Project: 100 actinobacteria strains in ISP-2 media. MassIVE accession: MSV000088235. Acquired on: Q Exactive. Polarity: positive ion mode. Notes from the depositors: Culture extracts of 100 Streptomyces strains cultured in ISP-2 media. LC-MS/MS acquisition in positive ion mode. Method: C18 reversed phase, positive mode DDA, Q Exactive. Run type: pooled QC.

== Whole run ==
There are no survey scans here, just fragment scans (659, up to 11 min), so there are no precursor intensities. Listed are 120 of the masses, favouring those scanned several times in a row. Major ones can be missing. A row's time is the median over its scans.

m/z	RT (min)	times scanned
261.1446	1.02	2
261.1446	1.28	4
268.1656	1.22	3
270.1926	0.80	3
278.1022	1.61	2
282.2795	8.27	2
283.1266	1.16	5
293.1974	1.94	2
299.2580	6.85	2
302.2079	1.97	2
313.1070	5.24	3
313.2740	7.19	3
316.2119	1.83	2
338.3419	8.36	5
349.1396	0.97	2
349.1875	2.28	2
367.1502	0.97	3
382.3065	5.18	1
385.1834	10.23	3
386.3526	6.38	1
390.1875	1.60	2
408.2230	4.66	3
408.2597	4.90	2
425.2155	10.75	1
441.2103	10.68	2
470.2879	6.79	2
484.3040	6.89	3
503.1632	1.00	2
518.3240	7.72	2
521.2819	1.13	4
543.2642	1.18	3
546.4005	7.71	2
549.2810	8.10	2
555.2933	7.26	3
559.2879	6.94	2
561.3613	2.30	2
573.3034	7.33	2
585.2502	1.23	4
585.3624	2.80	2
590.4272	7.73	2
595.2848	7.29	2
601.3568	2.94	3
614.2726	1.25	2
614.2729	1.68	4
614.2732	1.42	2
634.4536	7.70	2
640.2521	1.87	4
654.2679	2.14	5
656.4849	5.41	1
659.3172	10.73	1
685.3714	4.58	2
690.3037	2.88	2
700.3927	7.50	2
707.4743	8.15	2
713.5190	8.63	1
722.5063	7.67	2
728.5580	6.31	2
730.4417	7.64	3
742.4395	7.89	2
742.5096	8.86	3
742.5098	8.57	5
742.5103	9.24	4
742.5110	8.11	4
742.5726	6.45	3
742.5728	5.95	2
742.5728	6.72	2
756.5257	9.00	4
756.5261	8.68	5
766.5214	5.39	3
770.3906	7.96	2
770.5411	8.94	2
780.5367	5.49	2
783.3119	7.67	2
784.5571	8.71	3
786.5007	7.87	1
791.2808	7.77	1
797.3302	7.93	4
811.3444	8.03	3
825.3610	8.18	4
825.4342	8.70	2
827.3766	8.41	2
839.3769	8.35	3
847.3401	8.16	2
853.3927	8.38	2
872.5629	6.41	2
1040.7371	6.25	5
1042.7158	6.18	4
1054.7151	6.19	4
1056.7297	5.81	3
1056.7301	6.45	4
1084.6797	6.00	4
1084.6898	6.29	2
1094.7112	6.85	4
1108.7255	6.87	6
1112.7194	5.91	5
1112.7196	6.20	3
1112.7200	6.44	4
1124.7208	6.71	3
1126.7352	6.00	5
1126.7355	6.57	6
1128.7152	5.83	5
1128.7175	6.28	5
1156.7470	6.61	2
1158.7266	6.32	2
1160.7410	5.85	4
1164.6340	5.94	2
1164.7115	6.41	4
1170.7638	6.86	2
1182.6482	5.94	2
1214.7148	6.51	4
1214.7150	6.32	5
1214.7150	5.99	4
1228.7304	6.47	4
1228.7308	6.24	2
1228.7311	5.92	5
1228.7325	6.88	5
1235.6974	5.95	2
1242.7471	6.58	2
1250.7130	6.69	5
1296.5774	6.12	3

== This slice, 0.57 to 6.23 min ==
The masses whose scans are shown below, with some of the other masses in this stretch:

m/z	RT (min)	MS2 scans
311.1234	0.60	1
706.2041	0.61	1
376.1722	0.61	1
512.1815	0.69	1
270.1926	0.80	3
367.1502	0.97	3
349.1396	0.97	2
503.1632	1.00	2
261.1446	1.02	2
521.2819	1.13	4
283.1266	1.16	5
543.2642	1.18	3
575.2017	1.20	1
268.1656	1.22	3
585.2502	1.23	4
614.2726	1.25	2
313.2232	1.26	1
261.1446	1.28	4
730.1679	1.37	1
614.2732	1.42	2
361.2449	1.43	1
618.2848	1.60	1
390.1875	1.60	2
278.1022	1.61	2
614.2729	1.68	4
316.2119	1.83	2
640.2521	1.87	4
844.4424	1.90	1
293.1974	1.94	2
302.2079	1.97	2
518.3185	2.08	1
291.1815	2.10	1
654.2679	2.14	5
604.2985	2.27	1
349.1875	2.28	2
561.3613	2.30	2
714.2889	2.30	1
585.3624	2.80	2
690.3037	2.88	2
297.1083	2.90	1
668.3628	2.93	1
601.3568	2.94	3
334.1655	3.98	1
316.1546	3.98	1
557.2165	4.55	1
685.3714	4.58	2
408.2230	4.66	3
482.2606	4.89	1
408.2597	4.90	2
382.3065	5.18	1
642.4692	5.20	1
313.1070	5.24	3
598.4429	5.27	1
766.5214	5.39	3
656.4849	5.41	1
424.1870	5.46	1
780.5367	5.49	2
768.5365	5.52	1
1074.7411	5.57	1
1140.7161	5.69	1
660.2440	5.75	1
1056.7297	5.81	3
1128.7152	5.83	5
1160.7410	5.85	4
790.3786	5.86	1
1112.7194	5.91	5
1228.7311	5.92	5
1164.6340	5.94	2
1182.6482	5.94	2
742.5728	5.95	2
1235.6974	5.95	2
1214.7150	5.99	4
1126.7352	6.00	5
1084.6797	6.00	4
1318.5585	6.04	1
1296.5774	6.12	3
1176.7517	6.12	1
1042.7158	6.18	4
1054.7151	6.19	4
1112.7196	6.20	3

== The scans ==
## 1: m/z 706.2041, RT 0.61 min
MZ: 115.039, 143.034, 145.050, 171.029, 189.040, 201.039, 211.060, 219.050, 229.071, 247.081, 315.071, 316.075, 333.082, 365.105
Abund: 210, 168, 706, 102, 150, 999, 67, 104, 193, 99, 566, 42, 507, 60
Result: Low-mass fragments fit 171.029 C7H7O5+, 145.050 C6H9O4+, 143.034 C6H7O4+, 115.039 C5H7O3+.

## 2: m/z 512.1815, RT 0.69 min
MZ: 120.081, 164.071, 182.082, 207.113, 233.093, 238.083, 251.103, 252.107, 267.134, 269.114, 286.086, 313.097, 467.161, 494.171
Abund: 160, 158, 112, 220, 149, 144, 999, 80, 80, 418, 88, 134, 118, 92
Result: Likely formula C21H29N5O8S ([M+H]+, ion C21H30N5O8S+). Confidence 0.81.
Peak formulas, by exact mass:
120.081 C8H10N+
164.071 C9H10NO2+
182.082 C9H12NO3+
207.113 C11H15N2O2+
233.093 C12H13N2O3+
238.083 C10H12N3O4+
251.103 C12H15N2O4+
267.134 C13H19N2O4+
269.114 C12H17N2O5+
467.161 C20H27N4O7S+ (CH3NO lost)
494.171 C21H28N5O7S+ (H2O lost)

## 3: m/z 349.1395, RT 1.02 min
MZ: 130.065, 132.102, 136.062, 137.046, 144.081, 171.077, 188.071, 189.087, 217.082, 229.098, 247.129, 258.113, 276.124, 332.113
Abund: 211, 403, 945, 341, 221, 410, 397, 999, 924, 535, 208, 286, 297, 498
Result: Likely formula C17H20N2O6 ([M+H]+, ion C17H21N2O6+). Confidence 0.75.
Structure candidates for C17H20N2O6 [M+H]+, most likely first:
O=C(O)CCCC(NC(Cc1c[nH]c2ccccc12)C(=O)O)C(=O)O: 26%
other: 74%
Peak formulas, by exact mass:
130.065 C9H8N+
132.102 C6H14NO2+
144.081 C10H10N+
171.077 C7H11N2O3+ (C10H10O3 lost)
188.071 C11H10NO2+ (C6H11NO4 lost)
189.087 C7H13N2O4+ (C10H8O2 lost)
217.082 C8H13N2O5+ (C9H8O lost)
229.098 C13H13N2O2+ (C4H8O4 lost)
258.113 C15H16NO3+ (C2H5NO3 lost)
276.124 C15H18NO4+ (C2H3NO2 lost)
332.113 C17H18NO6+ (NH3 lost)

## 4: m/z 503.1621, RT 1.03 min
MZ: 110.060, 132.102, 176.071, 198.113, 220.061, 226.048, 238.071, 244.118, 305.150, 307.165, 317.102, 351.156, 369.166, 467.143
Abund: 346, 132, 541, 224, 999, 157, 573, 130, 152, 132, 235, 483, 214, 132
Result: Likely formula C17H31N2O13P ([M+H]+, ion C17H32N2O13P+). Confidence 0.70.
Structure candidates for C17H31N2O13P [M+H]+, most likely first:
CC(C)CC(NC(=O)CCC(NCC(=O)C(O)C(O)C(O)COP(=O)(O)O)C(=O)O)C(=O)O (in silico): 8%
CCC(C)C(NC(=O)CCC(NCC(=O)C(O)C(O)C(O)COP(=O)(O)O)C(=O)O)C(=O)O (in silico): 4%
other: 88%
Peak formulas, by exact mass:
110.060 C6H8NO+
132.102 C6H14NO2+
176.071 C10H10NO2+
198.113 C10H16NO3+
220.061 C11H10NO4+
226.048 C6H13NO6P+
238.071 C11H12NO5+
244.118 C11H18NO5+
305.150 C16H21N2O4+
307.165 C16H23N2O4+
317.102 C13H20NO6P+•
467.143 C17H28N2O11P+ (2 H2O lost)

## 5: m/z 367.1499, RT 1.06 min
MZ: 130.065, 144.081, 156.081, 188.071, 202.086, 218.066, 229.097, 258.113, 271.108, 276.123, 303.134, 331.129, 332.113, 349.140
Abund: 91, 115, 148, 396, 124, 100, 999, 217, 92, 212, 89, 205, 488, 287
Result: Likely 1-beta-D-Glucopyranosyl-L-tryptophan, NC(Cc1cn(C2OC(CO)C(O)C(O)C2O)c2ccccc12)C(=O)O or a close isomer (C17H22N2O7, [M+H]+). Confidence 0.84.
Peak formulas, by exact mass:
130.065 C9H8N+
144.081 C10H10N+
156.081 C11H10N+
188.071 C11H10NO2+ (C6H13NO5 lost)
202.086 C12H12NO2+ (C5H11NO5 lost)
218.066 C8H12NO6+ (C9H11NO lost)
229.097 C13H13N2O2+ (C4H10O5 lost)
258.113 C15H16NO3+ (C2H7NO4 lost)
271.108 C15H15N2O3+
276.123 C15H18NO4+ (C2H5NO3 lost)
303.134 C16H19N2O4+ (CH2O2 + H2O lost)
331.129 C17H19N2O5+ (2 H2O lost)
332.113 C17H18NO6+ (H2O + NH3 lost)
349.140 C17H21N2O6+ (H2O lost)

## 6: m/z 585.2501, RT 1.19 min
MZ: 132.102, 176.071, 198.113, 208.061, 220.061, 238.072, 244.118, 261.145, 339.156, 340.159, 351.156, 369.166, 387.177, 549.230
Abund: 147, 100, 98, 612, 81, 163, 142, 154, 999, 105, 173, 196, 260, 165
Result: Likely formula C23H40N2O15 ([M+H]+, ion C23H41N2O15+). Confidence 0.76.
Peak formulas, by exact mass:
132.102 C6H14NO2+
176.071 C10H10NO2+
198.113 C10H16NO3+
208.061 C10H10NO4+
220.061 C11H10NO4+
238.072 C11H12NO5+
244.118 C11H18NO5+
261.145 C11H21N2O5+
387.177 C17H27N2O8+ (C6H14O7 lost)
549.230 C23H37N2O13+ (2 H2O lost)

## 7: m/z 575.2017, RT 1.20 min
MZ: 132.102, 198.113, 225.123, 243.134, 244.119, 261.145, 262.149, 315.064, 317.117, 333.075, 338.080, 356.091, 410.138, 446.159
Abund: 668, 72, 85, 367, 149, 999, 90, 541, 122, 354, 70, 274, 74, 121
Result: Mass differences fit C5H7NO3 to 446.159. Low-mass fragments fit 132.102 C6H14NO2+.

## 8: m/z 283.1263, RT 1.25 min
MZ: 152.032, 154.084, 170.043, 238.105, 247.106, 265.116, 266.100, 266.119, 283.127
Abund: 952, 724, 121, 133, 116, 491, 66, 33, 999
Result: [M+Na]+ of C11H20N2O5; a weak lead is gamma-Glutamylleucine, CC(C)CC(NC(=O)CCC(N)C(=O)O)C(=O)O or something close to it. Confidence 0.54. Likely class: Carboxylic acids and derivatives.
Structure candidates for C11H20N2O5 [M+Na]+, most likely first:
gamma-Glutamylleucine, CC(C)CC(NC(=O)CCC(N)C(=O)O)C(=O)O: 15%
gamma-Glu-Ile, CCC(C)C(NC(=O)CCC(N)C(=O)O)C(=O)O: 5%
other: 80%
Peak formulas, by exact mass:
152.032 C5H7NNaO3+ (C6H13NO2 lost)
154.084 C6H13NNaO2+ (C5H7NO3 lost)
170.043 C5H9NNaO4+ (C6H11NO lost)
238.105 C10H17NNaO4+ (CH3NO lost)
265.116 C11H18N2NaO4+ (H2O lost)
266.100 C11H17NNaO5+ (NH3 lost)
283.127 C11H20N2NaO5+ (precursor)

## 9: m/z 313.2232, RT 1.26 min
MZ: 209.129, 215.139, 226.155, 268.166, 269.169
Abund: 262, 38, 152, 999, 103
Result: Mass differences fit C2H7N to 268.166. Ranked ion formulas (unconfirmed): C15H29N4O3+, score 0.58. If right, neutral C15H28N4O3, [M+H]+. Under C15H29N4O3+: assigned ions: 268.166 C13H22N3O3+, 226.155 C11H20N3O2+, 209.129 C11H17N2O2+.

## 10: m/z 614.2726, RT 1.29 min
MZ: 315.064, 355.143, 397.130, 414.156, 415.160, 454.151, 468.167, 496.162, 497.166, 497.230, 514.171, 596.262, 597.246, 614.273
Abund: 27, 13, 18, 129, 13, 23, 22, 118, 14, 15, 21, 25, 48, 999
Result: Mass differences fit NH3 to 597.246, H2O to 596.262.

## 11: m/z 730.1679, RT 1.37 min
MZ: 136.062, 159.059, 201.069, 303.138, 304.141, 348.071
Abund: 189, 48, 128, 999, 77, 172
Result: [M+H]+ of C23H37N7O14P2S, probably 3'-dephospho-acetyl-coenzyme A, CC(=O)SCCNC(=O)CCNC(=O)C(O)C(C)(C)COP(=O)(O)OP(=O)(O)OCC1OC(n2cnc3c(N)ncnc32)C(O)C1O. Confidence 0.72.
Structure candidates for C23H37N7O14P2S [M+H]+, most likely first:
3'-dephospho-acetyl-coenzyme A, CC(=O)SCCNC(=O)CCNC(=O)C(O)C(C)(C)COP(=O)(O)OP(=O)(O)OCC1OC(n2cnc3c(N)ncnc32)C(O)C1O: 72%
other: 28%
Peak formulas, by exact mass:
136.062 C5H6N5+ protonated adenine
159.059 C6H11N2OS+

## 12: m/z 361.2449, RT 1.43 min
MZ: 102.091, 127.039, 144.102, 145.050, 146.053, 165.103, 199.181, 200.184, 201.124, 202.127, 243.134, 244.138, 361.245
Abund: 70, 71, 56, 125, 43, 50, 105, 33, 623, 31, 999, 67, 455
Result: [M+H]+ of C16H32N4O5; best candidate, uncertain: CC(=O)N(O)CCCCCNC(=O)CCC(=O)N(O)CCCCCN. Confidence 0.66. Likely class: Fatty Acyls.
Structure candidates for C16H32N4O5 [M+H]+, most likely first:
CC(=O)N(O)CCCCCNC(=O)CCC(=O)N(O)CCCCCN: 66%
other: 34%
Peak formulas, by exact mass:
102.091 C5H12NO+
127.039 C6H7O3+
144.102 C7H14NO2+
145.050 C6H9O4+
165.103 C9H13N2O+
199.181 C11H23N2O+ (C5H10N2O4 lost)
201.124 C9H17N2O3+ (C7H16N2O2 lost)
243.134 C11H19N2O4+ (C5H14N2O lost)
361.245 C16H33N4O5+ (precursor)

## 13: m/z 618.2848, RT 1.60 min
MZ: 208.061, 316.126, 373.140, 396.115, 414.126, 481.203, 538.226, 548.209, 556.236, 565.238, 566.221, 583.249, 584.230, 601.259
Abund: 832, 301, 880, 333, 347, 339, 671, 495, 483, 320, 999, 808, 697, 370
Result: Tentative composition C23H40N9O11+. Confidence 0.67.
Peak formulas, by exact mass:
208.061 C10H10NO4+
396.115 C15H18N5O8+
414.126 C15H20N5O9+
538.226 C22H32N7O9+
556.236 C22H34N7O10+ (CH6N2O lost)
565.238 C23H33N8O9+ (2 H2O + NH3 lost)
583.249 C23H35N8O10+ (H2O + NH3 lost)
601.259 C23H37N8O11+ (NH3 lost)

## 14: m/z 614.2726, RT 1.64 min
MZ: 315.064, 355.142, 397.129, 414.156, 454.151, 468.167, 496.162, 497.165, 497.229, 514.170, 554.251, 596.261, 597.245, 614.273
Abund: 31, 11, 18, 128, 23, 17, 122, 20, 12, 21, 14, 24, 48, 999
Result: Mass differences fit NH3 to 597.245, H2O to 596.261, C2H4O2 to 554.251. Ranked ion formulas (unconfirmed): C31H40N3O10+, score 0.20.

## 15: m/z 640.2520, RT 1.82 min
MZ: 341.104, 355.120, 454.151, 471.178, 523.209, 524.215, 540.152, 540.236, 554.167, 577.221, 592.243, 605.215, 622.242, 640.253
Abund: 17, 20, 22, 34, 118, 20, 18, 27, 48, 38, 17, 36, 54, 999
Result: Mass differences fit H2O to 622.242, H2O + NH3 to 605.215.

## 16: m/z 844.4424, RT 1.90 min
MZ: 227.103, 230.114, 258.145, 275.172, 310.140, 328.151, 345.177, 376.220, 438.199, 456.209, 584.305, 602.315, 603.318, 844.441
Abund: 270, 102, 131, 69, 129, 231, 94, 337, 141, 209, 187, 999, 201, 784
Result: Tentative composition C36H62N9O14+. Confidence 0.68.
Peak formulas, by exact mass:
227.103 C10H15N2O4+
230.114 C9H16N3O4+
258.145 C11H20N3O4+
310.140 C14H20N3O5+
345.177 C14H25N4O6+
584.305 C25H42N7O9+
844.441 C36H62N9O14+ (precursor)

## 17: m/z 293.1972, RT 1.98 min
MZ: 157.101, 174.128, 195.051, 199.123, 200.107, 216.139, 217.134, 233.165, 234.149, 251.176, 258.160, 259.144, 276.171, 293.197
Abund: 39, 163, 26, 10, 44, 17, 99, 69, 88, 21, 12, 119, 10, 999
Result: Tentative composition C15H25N4O2+. Confidence 0.70.
Peak formulas, by exact mass:
157.101 C12H13+ (C3H12N4O2 lost)
174.128 C12H16N+ (C3H9N3O2 lost)
199.123 C13H15N2+
200.107 C13H14NO+
216.139 C14H18NO+ (CH7N3O lost)
217.134 C13H17N2O+ (C2H8N2O lost)
233.165 C14H21N2O+ (CH4N2O lost)
234.149 C14H20NO2+ (CH5N3 lost)
251.176 C14H23N2O2+ (CH2N2 lost)
258.160 C15H20N3O+ (H2O + NH3 lost)
276.171 C15H22N3O2+ (NH3 lost)
293.197 C15H25N4O2+ (precursor)

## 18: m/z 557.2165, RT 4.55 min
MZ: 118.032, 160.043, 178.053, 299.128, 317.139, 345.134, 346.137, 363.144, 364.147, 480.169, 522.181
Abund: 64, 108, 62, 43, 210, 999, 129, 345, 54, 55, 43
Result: Tentative composition C25H37N2O10S+. Confidence 0.88.
Peak formulas, by exact mass:
118.032 C4H8NOS+
160.043 C6H10NO2S+
178.053 C6H12NO3S+
480.169 C23H30NO8S+ (C2H7NO2 lost)
522.181 C25H32NO9S+ (H2O + NH3 lost)

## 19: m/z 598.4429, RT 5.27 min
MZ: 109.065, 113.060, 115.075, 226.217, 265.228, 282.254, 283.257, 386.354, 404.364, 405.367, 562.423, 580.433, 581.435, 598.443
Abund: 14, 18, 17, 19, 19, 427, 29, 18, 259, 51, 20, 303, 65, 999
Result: Likely formula C32H59N3O7 ([M+H]+, ion C32H60N3O7+). Confidence 0.74.
Peak formulas, by exact mass:
113.060 C6H9O2+
226.217 C14H28NO+
265.228 C16H29N2O+
282.254 C16H32N3O+
386.354 C25H44N3+
404.364 C25H46N3O+ (C7H14O6 lost)
562.423 C32H56N3O5+ (2 H2O lost)
580.433 C32H58N3O6+ (H2O lost)
598.443 C32H60N3O7+ (precursor)

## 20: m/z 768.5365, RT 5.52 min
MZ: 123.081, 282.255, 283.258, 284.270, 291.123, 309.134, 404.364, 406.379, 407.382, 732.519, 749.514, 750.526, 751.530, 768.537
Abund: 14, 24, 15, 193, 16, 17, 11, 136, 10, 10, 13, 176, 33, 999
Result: Mass differences fit H2O to 750.526. Low-mass fragments fit 123.081 C8H11O+.

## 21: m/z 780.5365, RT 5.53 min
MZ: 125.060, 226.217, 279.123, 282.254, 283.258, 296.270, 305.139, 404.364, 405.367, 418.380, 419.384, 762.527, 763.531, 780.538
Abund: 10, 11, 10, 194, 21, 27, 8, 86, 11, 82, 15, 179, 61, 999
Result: Mass differences fit H2O to 762.527. Low-mass fragments fit 125.060 C7H9O2+.

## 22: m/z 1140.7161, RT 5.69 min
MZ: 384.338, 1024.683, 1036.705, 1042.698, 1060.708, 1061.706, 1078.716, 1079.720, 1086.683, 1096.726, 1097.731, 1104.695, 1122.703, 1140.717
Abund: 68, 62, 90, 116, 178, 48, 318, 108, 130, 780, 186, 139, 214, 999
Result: Tentative composition C64H102NO16+. This scan alone may not settle the call.

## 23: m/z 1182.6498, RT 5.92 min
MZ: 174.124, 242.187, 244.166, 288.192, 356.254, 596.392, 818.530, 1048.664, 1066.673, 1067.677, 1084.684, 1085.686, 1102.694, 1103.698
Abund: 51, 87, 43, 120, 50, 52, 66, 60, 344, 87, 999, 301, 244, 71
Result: Mass differences fit SO3 to 1102.694. Low-mass fragments fit 174.124 C7H16N3O2+.

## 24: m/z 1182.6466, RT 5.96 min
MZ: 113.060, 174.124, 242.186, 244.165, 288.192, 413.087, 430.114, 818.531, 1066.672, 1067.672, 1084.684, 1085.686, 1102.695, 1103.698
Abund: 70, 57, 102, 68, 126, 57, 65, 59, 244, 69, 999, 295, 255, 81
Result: Low-mass fragments fit 174.124 C7H16N3O2+, 113.060 C6H9O2+.

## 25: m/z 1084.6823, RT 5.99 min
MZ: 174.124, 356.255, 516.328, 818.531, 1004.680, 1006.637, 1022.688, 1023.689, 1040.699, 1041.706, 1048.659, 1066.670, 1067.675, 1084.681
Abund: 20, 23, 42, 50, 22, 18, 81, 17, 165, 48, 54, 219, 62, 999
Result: Mass differences fit H2O to 1066.670, 2 H2O to 1048.659. Low-mass fragments fit 174.124 C7H16N3O2+.

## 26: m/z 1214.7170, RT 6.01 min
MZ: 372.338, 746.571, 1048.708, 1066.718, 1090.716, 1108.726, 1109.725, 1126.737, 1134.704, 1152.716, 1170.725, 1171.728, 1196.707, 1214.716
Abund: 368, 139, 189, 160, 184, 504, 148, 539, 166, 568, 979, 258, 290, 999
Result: [M+H]+ of C61H103N3O21; a weak lead is Malonylniphimycin, CNC(=N)NCCCC=CCCCC(C)CC(C)C1OC(=O)C(C)C(O)C=CC(C)C(O)CC(O)C(C)C(O)CCC(C)C(O)CC2(O)OC(CC(OC(=O)CC(=O)O)CC(O)CC(O)CC(O)C=CC=CC1C)CC(OC(=O)CC(=O)O)C2O or something close to it. Confidence 0.52.
Structure candidates for C61H103N3O21 [M+H]+, most likely first:
Malonylniphimycin, CNC(=N)NCCCC=CCCCC(C)CC(C)C1OC(=O)C(C)C(O)C=CC(C)C(O)CC(O)C(C)C(O)CCC(C)C(O)CC2(O)OC(CC(OC(=O)CC(=O)O)CC(O)CC(O)CC(O)C=CC=CC1C)CC(OC(=O)CC(=O)O)C2O: 18%
other: 82%
Peak formulas, by exact mass:
372.338 C24H42N3+
1066.718 C57H100N3O15+ (C4H4O6 lost)
1090.716 C59H100N3O15+ (C2H4O6 lost)
1108.726 C59H102N3O16+ (C2H2O5 lost)
1109.725 C60H103NO17+•
1126.737 C59H104N3O17+ (C2O4 lost)
1134.704 C60H100N3O17+ (CH4O4 lost)
1152.716 C60H102N3O18+ (CH2O3 lost)
1170.725 C60H104N3O19+ (CO2 lost)
1196.707 C61H102N3O20+ (H2O lost)
1214.716 C61H104N3O21+ (precursor)

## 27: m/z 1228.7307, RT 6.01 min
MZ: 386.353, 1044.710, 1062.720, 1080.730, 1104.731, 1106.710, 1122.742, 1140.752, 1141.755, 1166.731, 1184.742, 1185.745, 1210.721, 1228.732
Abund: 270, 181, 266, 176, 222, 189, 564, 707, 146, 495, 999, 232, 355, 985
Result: Likely formula C62H105N3O21 ([M+H]+, ion C62H106N3O21+). Confidence 0.90.
Structure candidates for C62H105N3O21 [M+H]+, most likely first:
19-O-malonylniphimycin, CNC(=N)NCCCC=CCCCC(C)CC(C)C1OC(=O)C(C)C(O)C=CC(C)C(O)CC(O)C(C)C(O)CCC(C)C(O)CC2(O)OC(CC(OC(=O)CC(=O)O)CC(O)CC(O)C(C)C(O)C=CC=CC1C)CC(OC(=O)CC(=O)O)C2O: 16%
Niphimycin D, CN=C(N)NCCCC=CCCCC(C)CC(C)C1OC(=O)C(C)C(O)C=CC(C)C(O)CC(O)C(C)C(O)CCC(C)C(O)CC2(O)OC(CC(O)CC(OC(=O)CC(=O)O)CC(O)C(C)C(O)C=CC=CC1C)CC(OC(=O)CC(=O)O)C2O: 9%
Niphimycin E, CNC(=N)NCCCC=CCCCC(C)CC(C)C1OC(=O)C(C)C(O)C=CC(C)C(O)CC(O)C(C)C(O)CCC(C)C(OC(=O)CC(=O)O)CC2(O)OC(CC(OC(=O)CC(=O)O)CC(O)CC(O)C(C)C(O)C=CC=CC1C)CC(O)C2O: 4%
CNC(=N)NCCCC=CCCCC(C)CC(C)C1OC(=O)C(C)C(O)C=CC(C)C(O)CC(O)C(C)C(O)CCC(C)C(O)CC2(O)OC(CC(OC(=O)CC(=O)O)CC(O)CC(O)C(C)C(O)C=CC=CC1C)CC(O)C2OC(=O)CC(=O)O: 3%
other: 68%
Peak formulas, by exact mass:
386.353 C25H44N3+
1044.710 C58H98N3O13+ (C4H8O8 lost)
1062.720 C58H100N3O14+ (C4H6O7 lost)
1080.730 C58H102N3O15+ (C4H4O6 lost)
1104.731 C60H102N3O15+ (C2H4O6 lost)
1106.710 C59H100N3O16+ (C3H6O5 lost)
1122.742 C60H104N3O16+ (C2H2O5 lost)
1140.752 C60H106N3O17+ (C2O4 lost)
1166.731 C61H104N3O18+ (CH2O3 lost)
1184.742 C61H106N3O19+ (CO2 lost)
1210.721 C62H104N3O20+ (H2O lost)
1228.732 C62H106N3O21+ (precursor)

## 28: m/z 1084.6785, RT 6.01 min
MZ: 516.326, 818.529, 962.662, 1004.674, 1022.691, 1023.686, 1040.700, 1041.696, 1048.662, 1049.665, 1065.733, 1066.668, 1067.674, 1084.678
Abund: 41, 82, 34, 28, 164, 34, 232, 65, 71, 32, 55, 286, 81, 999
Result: Mass differences fit H2O to 1066.668.

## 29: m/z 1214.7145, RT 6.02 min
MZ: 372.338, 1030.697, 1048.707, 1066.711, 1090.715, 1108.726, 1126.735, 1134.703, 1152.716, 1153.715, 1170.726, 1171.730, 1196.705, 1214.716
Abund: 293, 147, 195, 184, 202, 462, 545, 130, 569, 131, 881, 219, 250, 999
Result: [M+H]+ of C61H103N3O21; a weak lead is Malonylniphimycin, CNC(=N)NCCCC=CCCCC(C)CC(C)C1OC(=O)C(C)C(O)C=CC(C)C(O)CC(O)C(C)C(O)CCC(C)C(O)CC2(O)OC(CC(OC(=O)CC(=O)O)CC(O)CC(O)CC(O)C=CC=CC1C)CC(OC(=O)CC(=O)O)C2O or something close to it. Confidence 0.52.
Structure candidates for C61H103N3O21 [M+H]+, most likely first:
Malonylniphimycin, CNC(=N)NCCCC=CCCCC(C)CC(C)C1OC(=O)C(C)C(O)C=CC(C)C(O)CC(O)C(C)C(O)CCC(C)C(O)CC2(O)OC(CC(OC(=O)CC(=O)O)CC(O)CC(O)CC(O)C=CC=CC1C)CC(OC(=O)CC(=O)O)C2O: 18%
other: 82%
Peak formulas, by exact mass:
372.338 C24H42N3+
1030.697 C57H96N3O13+ (C4H8O8 lost)
1048.707 C57H98N3O14+ (C4H6O7 lost)
1090.715 C59H100N3O15+ (C2H4O6 lost)
1108.726 C59H102N3O16+ (C2H2O5 lost)
1126.735 C59H104N3O17+ (C2O4 lost)
1152.716 C60H102N3O18+ (CH2O3 lost)
1170.726 C60H104N3O19+ (CO2 lost)
1196.705 C61H102N3O20+ (H2O lost)
1214.716 C61H104N3O21+ (precursor)

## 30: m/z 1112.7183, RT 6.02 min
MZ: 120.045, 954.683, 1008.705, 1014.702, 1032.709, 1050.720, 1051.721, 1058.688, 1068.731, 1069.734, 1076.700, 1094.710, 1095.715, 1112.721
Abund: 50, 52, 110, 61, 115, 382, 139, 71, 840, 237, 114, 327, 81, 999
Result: Mass differences fit H2O to 1094.710, CO2 to 1068.731.

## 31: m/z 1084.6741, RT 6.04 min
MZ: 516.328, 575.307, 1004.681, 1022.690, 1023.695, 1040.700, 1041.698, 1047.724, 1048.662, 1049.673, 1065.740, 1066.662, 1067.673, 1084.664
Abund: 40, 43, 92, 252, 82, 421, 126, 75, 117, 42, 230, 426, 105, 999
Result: Mass differences fit H2O to 1066.662.

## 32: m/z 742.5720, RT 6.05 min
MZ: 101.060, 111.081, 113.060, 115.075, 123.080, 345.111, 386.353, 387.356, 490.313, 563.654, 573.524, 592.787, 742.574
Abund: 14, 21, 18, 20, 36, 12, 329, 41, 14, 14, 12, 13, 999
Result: Low-mass fragments fit 123.080 C8H11O+, 115.075 C6H11O2+, 113.060 C6H9O2+, 111.081 C7H11O+.

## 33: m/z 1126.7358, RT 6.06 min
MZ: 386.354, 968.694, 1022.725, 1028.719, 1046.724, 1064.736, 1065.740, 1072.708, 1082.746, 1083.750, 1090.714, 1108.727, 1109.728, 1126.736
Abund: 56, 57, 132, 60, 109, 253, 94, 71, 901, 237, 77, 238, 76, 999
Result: Mass differences fit H2O to 1108.727, CO2 to 1082.746.

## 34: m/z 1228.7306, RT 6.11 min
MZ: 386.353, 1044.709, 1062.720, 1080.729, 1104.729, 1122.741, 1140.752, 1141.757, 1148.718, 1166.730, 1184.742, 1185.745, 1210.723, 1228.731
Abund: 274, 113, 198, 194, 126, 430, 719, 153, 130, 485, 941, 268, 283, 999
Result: Likely formula C62H105N3O21 ([M+H]+, ion C62H106N3O21+). Confidence 0.89.
Structure candidates for C62H105N3O21 [M+H]+, most likely first:
19-O-malonylniphimycin, CNC(=N)NCCCC=CCCCC(C)CC(C)C1OC(=O)C(C)C(O)C=CC(C)C(O)CC(O)C(C)C(O)CCC(C)C(O)CC2(O)OC(CC(OC(=O)CC(=O)O)CC(O)CC(O)C(C)C(O)C=CC=CC1C)CC(OC(=O)CC(=O)O)C2O: 16%
Niphimycin D, CN=C(N)NCCCC=CCCCC(C)CC(C)C1OC(=O)C(C)C(O)C=CC(C)C(O)CC(O)C(C)C(O)CCC(C)C(O)CC2(O)OC(CC(O)CC(OC(=O)CC(=O)O)CC(O)C(C)C(O)C=CC=CC1C)CC(OC(=O)CC(=O)O)C2O: 9%
Niphimycin E, CNC(=N)NCCCC=CCCCC(C)CC(C)C1OC(=O)C(C)C(O)C=CC(C)C(O)CC(O)C(C)C(O)CCC(C)C(OC(=O)CC(=O)O)CC2(O)OC(CC(OC(=O)CC(=O)O)CC(O)CC(O)C(C)C(O)C=CC=CC1C)CC(O)C2O: 4%
CNC(=N)NCCCC=CCCCC(C)CC(C)C1OC(=O)C(C)C(O)C=CC(C)C(O)CC(O)C(C)C(O)CCC(C)C(O)CC2(O)OC(CC(OC(=O)CC(=O)O)CC(O)CC(O)C(C)C(O)C=CC=CC1C)CC(O)C2OC(=O)CC(=O)O: 3%
other: 68%
Peak formulas, by exact mass:
386.353 C25H44N3+
1044.709 C58H98N3O13+ (C4H8O8 lost)
1062.720 C58H100N3O14+ (C4H6O7 lost)
1104.729 C60H102N3O15+ (C2H4O6 lost)
1122.741 C60H104N3O16+ (C2H2O5 lost)
1140.752 C60H106N3O17+ (C2O4 lost)
1166.730 C61H104N3O18+ (CH2O3 lost)
1184.742 C61H106N3O19+ (CO2 lost)
1210.723 C62H104N3O20+ (H2O lost)
1228.731 C62H106N3O21+ (precursor)

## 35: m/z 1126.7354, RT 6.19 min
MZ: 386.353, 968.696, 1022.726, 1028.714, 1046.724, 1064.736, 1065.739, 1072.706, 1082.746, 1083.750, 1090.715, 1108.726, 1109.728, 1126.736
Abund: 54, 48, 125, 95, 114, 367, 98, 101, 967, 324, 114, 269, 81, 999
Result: Mass differences fit H2O to 1108.726, 2 H2O to 1090.715, CO2 to 1082.746, 3 H2O to 1072.706.

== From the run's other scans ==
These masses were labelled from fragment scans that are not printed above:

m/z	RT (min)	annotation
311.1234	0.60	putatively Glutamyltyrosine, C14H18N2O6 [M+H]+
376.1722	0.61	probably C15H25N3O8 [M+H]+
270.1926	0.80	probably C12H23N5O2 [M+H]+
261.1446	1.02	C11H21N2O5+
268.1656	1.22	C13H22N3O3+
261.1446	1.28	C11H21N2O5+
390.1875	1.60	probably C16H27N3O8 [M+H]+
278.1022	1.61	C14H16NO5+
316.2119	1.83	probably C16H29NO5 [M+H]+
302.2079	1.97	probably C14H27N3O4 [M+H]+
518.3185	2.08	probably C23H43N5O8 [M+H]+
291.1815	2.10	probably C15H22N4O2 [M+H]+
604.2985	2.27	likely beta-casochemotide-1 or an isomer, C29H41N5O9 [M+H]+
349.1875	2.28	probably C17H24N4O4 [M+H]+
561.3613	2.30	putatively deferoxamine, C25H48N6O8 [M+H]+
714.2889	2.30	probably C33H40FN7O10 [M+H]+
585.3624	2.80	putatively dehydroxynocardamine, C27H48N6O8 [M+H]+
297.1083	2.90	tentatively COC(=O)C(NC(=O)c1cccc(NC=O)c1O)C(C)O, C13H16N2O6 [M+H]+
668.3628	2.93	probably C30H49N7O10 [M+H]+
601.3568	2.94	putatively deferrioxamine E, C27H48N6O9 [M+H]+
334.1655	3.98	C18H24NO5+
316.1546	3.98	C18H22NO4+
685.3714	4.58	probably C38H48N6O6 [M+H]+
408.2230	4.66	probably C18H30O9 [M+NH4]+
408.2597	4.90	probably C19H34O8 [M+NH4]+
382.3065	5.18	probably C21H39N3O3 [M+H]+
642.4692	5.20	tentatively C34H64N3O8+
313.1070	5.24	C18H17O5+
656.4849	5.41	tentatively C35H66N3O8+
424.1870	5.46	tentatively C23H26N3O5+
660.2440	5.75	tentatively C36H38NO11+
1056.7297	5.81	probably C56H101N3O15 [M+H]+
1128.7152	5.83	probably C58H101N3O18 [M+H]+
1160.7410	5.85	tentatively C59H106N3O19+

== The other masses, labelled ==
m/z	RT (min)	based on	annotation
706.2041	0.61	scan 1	unknown
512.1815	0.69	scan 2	probably C21H29N5O8S [M+H]+
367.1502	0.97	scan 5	likely 1-beta-D-Glucopyranosyl-L-tryptophan or an isomer, C17H22N2O7 [M+H]+
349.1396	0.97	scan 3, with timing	probably [M+H-H2O]+ of the molecule that gives 367.1502 (likely 1-beta-D-Glucopyranosyl-L-tryptophan or an isomer)
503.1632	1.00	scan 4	probably C17H31N2O13P [M+H]+
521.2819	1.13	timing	probably [2M+H]+ of the molecule that gives 283.1266 (tentatively gamma-Glutamylleucine or an isomer)
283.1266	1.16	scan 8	tentatively gamma-Glutamylleucine or an isomer, C11H20N2O5 [M+Na]+
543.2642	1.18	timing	probably [2M+Na]+ of the molecule that gives 283.1266 (tentatively gamma-Glutamylleucine or an isomer)
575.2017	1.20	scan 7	unknown
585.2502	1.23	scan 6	probably C23H40N2O15 [M+H]+
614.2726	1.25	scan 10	unknown
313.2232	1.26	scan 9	unknown
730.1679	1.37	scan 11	likely 3'-dephospho-acetyl-coenzyme A, C23H37N7O14P2S [M+H]+
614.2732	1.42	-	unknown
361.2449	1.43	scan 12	tentatively CC(=O)N(O)CCCCCNC(=O)CCC(=O)N(O)CCCCCN, C16H32N4O5 [M+H]+
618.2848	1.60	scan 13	tentatively C23H40N9O11+
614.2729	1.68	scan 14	unknown
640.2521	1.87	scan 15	unknown
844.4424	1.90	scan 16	tentatively C36H62N9O14+
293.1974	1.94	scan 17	tentatively C15H25N4O2+
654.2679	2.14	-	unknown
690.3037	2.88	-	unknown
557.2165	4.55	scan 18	tentatively C25H37N2O10S+
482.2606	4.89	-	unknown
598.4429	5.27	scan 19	probably C32H59N3O7 [M+H]+
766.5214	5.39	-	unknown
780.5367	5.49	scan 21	unknown
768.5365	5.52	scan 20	unknown
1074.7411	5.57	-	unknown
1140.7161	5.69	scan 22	tentatively C64H102NO16+
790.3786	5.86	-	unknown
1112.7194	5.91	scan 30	unknown
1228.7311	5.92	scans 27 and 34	probably C62H105N3O21 [M+H]+
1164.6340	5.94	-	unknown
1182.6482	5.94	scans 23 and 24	unknown
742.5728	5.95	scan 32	unknown
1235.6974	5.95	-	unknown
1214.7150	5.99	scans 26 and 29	tentatively Malonylniphimycin or an isomer, C61H103N3O21 [M+H]+
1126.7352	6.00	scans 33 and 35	unknown
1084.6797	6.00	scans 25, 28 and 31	unknown
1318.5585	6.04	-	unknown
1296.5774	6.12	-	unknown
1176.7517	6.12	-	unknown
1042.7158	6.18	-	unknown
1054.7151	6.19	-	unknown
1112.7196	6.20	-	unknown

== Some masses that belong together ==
- At 0.97 min, 2 masses probably come from one molecule, likely 1-beta-D-Glucopyranosyl-L-tryptophan or an isomer (C17H22N2O7): 367.1502 [M+H]+ and 349.1396 [M+H-H2O]+.
- At 1.16 min, 3 masses probably come from one molecule, tentatively gamma-Glutamylleucine or an isomer (C11H20N2O5): 283.1266 [M+Na]+, 521.2819 [2M+H]+ and 543.2642 [2M+Na]+.